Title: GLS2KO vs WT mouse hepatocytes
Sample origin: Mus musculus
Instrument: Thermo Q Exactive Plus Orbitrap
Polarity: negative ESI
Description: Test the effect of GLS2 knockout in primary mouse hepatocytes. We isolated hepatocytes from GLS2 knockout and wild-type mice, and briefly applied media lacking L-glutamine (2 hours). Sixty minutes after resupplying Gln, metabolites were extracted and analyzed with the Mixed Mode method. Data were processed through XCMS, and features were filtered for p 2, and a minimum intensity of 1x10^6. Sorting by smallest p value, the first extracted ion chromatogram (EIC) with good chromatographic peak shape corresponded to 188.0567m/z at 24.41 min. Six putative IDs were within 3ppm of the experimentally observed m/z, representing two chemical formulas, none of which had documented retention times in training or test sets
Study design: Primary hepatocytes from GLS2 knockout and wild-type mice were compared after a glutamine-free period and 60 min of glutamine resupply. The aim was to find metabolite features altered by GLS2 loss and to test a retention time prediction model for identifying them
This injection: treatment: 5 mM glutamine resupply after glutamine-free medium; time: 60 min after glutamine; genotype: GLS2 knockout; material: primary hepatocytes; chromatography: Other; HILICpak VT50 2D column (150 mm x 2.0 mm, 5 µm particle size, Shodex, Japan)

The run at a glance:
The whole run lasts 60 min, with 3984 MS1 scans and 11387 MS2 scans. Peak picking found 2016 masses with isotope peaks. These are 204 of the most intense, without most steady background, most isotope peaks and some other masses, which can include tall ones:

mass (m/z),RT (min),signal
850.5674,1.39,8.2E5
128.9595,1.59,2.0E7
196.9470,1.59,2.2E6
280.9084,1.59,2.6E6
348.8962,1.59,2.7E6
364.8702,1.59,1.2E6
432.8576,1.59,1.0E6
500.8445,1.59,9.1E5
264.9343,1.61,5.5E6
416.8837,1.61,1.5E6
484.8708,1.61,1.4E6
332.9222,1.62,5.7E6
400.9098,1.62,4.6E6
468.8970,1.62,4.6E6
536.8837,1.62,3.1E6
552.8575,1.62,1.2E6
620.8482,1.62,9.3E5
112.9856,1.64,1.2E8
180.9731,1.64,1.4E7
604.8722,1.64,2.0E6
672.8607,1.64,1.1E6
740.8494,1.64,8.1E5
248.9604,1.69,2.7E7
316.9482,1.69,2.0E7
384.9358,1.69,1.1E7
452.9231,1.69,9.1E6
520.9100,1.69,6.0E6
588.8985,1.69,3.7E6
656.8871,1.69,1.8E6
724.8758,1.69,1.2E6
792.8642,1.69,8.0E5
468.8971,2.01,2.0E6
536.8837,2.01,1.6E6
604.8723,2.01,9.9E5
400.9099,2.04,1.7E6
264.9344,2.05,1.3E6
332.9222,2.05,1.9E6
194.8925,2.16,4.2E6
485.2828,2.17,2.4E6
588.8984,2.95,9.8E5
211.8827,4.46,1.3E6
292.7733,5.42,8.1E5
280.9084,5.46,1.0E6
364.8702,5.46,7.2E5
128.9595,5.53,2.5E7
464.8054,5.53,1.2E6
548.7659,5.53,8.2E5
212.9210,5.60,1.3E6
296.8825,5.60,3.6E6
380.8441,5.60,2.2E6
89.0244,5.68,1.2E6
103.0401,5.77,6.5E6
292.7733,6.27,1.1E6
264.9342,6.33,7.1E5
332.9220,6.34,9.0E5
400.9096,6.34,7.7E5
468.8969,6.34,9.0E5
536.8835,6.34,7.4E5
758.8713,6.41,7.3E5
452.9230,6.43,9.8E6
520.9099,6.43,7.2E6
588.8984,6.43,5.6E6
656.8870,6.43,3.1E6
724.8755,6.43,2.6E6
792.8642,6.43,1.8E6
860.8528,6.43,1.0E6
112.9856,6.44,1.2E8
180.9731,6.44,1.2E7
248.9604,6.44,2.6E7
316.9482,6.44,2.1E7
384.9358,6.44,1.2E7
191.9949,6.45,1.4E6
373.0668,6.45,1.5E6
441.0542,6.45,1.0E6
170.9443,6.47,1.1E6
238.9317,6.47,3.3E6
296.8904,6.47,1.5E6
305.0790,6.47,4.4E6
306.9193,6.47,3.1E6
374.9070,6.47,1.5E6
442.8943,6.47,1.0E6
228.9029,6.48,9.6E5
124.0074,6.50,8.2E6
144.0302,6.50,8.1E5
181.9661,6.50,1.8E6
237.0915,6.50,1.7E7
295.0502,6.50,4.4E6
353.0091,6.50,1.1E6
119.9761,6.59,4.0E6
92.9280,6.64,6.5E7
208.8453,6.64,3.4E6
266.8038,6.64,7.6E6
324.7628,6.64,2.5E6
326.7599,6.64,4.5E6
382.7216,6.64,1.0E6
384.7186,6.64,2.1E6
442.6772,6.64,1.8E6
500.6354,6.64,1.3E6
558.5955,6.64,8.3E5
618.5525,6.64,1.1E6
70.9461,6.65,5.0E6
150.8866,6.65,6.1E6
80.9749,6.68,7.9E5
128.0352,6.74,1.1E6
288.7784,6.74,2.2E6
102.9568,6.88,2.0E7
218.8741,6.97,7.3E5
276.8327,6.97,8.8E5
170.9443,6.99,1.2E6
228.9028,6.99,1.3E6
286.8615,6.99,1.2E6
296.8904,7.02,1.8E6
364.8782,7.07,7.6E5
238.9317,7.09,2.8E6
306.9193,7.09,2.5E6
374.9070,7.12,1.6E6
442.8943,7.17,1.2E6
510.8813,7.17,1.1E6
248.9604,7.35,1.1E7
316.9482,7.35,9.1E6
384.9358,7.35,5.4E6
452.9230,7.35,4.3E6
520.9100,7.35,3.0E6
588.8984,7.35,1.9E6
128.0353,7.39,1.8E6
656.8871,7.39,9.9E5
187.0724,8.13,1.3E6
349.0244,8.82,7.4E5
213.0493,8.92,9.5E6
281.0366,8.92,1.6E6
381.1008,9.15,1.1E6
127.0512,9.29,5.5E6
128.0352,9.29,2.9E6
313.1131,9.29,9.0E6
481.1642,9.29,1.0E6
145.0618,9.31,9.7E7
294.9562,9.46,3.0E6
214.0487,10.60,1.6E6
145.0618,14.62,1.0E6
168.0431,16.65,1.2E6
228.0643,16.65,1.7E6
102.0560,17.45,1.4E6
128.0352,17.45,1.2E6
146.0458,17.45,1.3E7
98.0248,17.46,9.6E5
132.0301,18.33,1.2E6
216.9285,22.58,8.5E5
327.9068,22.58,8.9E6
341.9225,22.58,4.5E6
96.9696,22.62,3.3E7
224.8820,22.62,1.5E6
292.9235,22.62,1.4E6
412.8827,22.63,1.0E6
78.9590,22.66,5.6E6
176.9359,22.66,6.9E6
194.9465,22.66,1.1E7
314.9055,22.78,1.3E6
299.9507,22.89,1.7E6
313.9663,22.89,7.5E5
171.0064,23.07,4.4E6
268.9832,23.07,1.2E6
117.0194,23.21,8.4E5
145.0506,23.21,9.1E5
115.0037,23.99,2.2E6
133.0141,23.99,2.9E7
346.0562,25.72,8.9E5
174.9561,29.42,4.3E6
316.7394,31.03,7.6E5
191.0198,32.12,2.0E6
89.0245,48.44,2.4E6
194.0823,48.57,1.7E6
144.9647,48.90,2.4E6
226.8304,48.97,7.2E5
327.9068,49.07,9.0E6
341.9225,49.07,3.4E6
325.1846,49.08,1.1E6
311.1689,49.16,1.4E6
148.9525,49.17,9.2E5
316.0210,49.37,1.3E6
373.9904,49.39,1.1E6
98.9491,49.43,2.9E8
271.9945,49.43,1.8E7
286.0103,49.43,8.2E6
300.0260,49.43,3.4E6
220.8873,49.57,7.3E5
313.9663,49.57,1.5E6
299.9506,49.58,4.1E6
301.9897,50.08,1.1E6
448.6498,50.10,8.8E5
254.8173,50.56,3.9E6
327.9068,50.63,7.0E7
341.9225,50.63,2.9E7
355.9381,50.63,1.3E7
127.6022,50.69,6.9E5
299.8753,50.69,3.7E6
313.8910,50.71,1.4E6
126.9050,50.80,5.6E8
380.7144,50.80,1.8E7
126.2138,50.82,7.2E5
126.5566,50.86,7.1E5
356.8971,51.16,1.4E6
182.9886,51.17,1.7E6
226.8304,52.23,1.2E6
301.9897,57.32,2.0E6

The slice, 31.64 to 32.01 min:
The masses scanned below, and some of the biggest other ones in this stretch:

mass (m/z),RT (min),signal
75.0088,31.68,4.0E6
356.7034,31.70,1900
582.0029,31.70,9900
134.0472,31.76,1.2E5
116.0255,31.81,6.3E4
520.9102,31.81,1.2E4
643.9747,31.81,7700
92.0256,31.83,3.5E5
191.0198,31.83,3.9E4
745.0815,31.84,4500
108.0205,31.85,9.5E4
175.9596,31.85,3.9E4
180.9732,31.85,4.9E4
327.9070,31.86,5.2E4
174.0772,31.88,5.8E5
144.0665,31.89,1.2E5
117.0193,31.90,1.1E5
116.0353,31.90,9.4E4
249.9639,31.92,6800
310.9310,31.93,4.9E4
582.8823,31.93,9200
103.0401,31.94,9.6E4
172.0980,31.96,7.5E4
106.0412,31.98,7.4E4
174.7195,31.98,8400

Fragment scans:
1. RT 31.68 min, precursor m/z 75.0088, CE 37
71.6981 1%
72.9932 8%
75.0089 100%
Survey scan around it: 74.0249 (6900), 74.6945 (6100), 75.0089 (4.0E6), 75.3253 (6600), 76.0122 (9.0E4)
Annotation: Ion formula C2H3O3-; adduct and structure open. May be an in-source fragment.

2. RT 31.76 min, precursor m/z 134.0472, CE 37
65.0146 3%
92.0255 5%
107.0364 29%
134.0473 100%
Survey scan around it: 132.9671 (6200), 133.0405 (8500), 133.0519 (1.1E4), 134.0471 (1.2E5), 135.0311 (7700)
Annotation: [M-H]- of C5H5N5: Adenine, Nc1nc[nH]c2ncnc1-2. Estimated probability 0.95.
Fragment ions: 65.0146 = C3HN2- (loss of C2H3N3); 92.0255 = C4H2N3- (loss of CH2N2); 107.0364 = C4H3N4- (loss of HCN); 134.0473 = precursor
Chance of each structure for C5H5N5 [M-H]-: 0.95 Adenine, Nc1nc[nH]c2ncnc1-2; 0.05 none of these

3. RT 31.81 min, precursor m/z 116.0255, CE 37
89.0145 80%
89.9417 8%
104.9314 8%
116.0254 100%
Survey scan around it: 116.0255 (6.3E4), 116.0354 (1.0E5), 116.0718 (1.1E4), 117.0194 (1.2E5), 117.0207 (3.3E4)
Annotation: Ion C6H2N3-, likely [M-H]- of C6H3N3; structure open. Estimated probability 0.90. The spectrum may be mixed.

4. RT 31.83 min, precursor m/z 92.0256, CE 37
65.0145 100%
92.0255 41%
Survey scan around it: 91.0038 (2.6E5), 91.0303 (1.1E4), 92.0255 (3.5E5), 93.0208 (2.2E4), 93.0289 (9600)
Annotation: Tentative composition C4H2N3-. May be an in-source fragment. Estimated probability 0.62.
Fragment ions: 65.0145 = C3HN2- (loss of HCN); 92.0255 = precursor

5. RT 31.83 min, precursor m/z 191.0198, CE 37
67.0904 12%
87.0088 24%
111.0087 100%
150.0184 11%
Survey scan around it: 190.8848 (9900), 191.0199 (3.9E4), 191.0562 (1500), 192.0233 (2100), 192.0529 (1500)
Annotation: Likely Citric acid, O=C(O)CC(O)(CC(=O)O)C(=O)O or a close isomer (C6H8O7, [M-H]-). Estimated probability 0.80.
Fragment ions: 87.0088 = C3H3O3- (loss of C3H4O4); 111.0087 = C5H3O3- (loss of CH4O4)
Chance of each structure for C6H8O7 [M-H]-: 0.48 Citric acid, O=C(O)CC(O)(CC(=O)O)C(=O)O; 0.11 2-(dioxiran-3-ylmethyl)-2-hydroxybutanedioic acid, O=C(O)CC(O)(CC1OO1)C(=O)O; 0.04 4,5-dehydro-glucuronic acid, O=C(O)C1=C(O)C(O)C(O)C(O)O1; 0.37 none of these

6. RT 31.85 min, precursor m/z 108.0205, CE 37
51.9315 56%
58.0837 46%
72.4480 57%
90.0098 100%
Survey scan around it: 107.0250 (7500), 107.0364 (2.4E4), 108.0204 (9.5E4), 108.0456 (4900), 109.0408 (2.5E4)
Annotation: Tentative composition C4H2N3O-. Much of the strong signal is not assigned to this ion.

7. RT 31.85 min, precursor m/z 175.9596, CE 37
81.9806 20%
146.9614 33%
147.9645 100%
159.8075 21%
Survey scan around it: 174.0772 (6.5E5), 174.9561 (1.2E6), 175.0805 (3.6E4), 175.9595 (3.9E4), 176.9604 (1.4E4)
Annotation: Likely inorganic or metal-containing ion. Estimated probability 0.65.

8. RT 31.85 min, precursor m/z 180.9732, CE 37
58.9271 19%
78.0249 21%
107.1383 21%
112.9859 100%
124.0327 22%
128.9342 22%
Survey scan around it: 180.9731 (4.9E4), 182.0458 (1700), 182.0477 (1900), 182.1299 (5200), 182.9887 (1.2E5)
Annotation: Tentative composition C3HF3NaO4-. This ion alone may not settle the call.

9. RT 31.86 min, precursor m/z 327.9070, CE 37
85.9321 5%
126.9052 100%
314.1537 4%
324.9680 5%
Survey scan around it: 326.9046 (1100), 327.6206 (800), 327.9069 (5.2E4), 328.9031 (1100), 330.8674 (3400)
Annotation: Likely inorganic or metal-containing ion. Estimated probability 0.65.

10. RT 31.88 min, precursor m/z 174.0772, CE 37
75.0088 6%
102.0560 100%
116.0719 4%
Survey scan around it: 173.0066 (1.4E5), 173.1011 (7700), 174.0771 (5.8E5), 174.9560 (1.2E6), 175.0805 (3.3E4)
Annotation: Ion C7H12NO4-, likely [M-H]- of C7H13NO4; structure open. Estimated probability 0.98. Class: Carboxylic acids and derivatives.
Fragment ions: 75.0088 = C2H3O3- (loss of C5H9NO); 102.0560 = C4H8NO2- (loss of C3H4O2)

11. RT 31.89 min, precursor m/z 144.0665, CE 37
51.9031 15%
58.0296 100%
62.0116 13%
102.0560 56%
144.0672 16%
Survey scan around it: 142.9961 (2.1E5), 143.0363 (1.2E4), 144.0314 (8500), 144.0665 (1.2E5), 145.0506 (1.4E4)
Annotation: Ion C6H10NO3-, likely [M-H]- of C6H11NO3; structure open. Estimated probability 0.99. Class: Carboxylic acids and derivatives.
Fragment ions: 58.0296 = C2H4NO- (loss of C4H6O2); 102.0560 = C4H8NO2- (loss of C2H2O); 144.0672 = precursor
Chance of each structure for C6H11NO3 [M-H]-: 0.48 4-acetamidobutanoate, CC(=O)NCCCC(=O)O; 0.12 2-acetamidobutanoic acid, CCC(NC(C)=O)C(=O)O; 0.40 none of these

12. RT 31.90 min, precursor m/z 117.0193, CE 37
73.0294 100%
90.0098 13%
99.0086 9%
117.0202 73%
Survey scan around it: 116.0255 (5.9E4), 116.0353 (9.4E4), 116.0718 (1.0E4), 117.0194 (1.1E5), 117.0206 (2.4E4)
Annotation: Ion C4H5O4-, likely [M-H]- of C4H6O4; structure open. Estimated probability 0.99.
Fragment ions: 73.0294 = C3H5O2- (loss of CO2); 99.0086 = C4H3O3- (loss of H2O); 117.0202 = precursor
Chance of each structure for C4H6O4 [M-H]-: 0.30 Succinic acid, O=C(O)CCC(=O)O; 0.04 Methylmalonic acid, CC(C(=O)O)C(=O)O; 0.66 none of these

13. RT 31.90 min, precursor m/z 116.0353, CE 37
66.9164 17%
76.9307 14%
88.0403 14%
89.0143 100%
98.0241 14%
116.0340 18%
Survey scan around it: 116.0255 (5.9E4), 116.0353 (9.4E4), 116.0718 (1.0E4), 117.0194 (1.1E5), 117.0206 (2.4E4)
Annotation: Losses from the precursor: H2O to 98.0241, CO to 88.0403.

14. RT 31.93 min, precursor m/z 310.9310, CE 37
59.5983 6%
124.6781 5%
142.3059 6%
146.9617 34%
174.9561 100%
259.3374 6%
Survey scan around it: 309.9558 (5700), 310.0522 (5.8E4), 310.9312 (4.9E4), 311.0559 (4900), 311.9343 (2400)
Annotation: Likely inorganic or metal-containing ion. Estimated probability 0.80.

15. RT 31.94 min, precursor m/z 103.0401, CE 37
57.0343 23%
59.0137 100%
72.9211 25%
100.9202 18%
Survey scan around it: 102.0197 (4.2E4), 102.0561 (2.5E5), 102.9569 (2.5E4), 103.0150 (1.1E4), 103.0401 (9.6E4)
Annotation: Ion formula C4H7O3-; adduct and structure open. Estimated probability 1.00.
Fragment ions: 57.0343 = C3H5O- (loss of CH2O2); 59.0137 = C2H3O2- (loss of C2H4O)

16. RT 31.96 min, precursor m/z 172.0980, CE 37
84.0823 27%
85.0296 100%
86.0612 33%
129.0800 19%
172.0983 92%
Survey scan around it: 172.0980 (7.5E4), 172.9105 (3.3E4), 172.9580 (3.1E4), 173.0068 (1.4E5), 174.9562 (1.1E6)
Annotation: Ion formula C8H14NO3-; adduct and structure open. Estimated probability 1.00.
Fragment ions: 84.0823 = C5H10N- (loss of C3H4O3); 85.0296 = C4H5O2- (loss of C4H9NO); 86.0612 = C4H8NO- (loss of C4H6O2); 172.0983 = precursor

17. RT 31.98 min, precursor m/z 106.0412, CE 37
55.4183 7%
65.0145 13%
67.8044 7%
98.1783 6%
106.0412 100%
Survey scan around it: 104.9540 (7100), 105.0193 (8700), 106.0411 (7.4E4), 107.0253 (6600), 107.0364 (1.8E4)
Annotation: Tentative composition C5H4N3-. May be an in-source fragment.

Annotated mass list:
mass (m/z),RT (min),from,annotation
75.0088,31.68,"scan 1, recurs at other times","probably C2H3O3- (perhaps background, or a peak's tail)"
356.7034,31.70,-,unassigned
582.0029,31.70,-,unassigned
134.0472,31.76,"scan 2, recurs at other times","Adenine, C5H5N5 [M-H]- (perhaps background, or a peak's tail)"
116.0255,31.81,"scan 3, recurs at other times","probably C6H3N3 [M-H]- (the spectrum may be mixed) (perhaps background, or a peak's tail)"
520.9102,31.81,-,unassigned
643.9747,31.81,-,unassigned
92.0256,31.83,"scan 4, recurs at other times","tentatively C4H2N3- (perhaps background, or a peak's tail)"
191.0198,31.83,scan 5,"likely Citric acid or an isomer, C6H8O7 [M-H]-"
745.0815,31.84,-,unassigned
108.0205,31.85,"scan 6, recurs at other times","tentatively C4H2N3O- (the spectrum may be mixed) (perhaps background, or a peak's tail)"
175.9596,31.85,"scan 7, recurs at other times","probably an inorganic or metal-containing ion (perhaps background, or a peak's tail)"
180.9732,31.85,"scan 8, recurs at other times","tentatively C3HF3NaO4- (perhaps background, or a peak's tail)"
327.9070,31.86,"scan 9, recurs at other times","probably an inorganic or metal-containing ion (perhaps background, or a peak's tail)"
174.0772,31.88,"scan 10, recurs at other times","probably C7H13NO4 [M-H]- (perhaps background, or a peak's tail)"
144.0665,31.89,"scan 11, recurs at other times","probably C6H11NO3 [M-H]- (perhaps background, or a peak's tail)"
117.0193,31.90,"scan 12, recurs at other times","probably C4H6O4 [M-H]- (perhaps background, or a peak's tail)"
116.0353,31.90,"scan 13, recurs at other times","unassigned (perhaps background, or a peak's tail)"
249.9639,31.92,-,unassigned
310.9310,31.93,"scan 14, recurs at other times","probably an inorganic or metal-containing ion (perhaps background, or a peak's tail)"
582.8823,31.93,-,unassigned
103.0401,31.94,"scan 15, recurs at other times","C4H7O3- (perhaps background, or a peak's tail)"
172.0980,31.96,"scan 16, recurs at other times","C8H14NO3- (perhaps background, or a peak's tail)"
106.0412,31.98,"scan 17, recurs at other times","tentatively C5H4N3- (perhaps background, or a peak's tail)"
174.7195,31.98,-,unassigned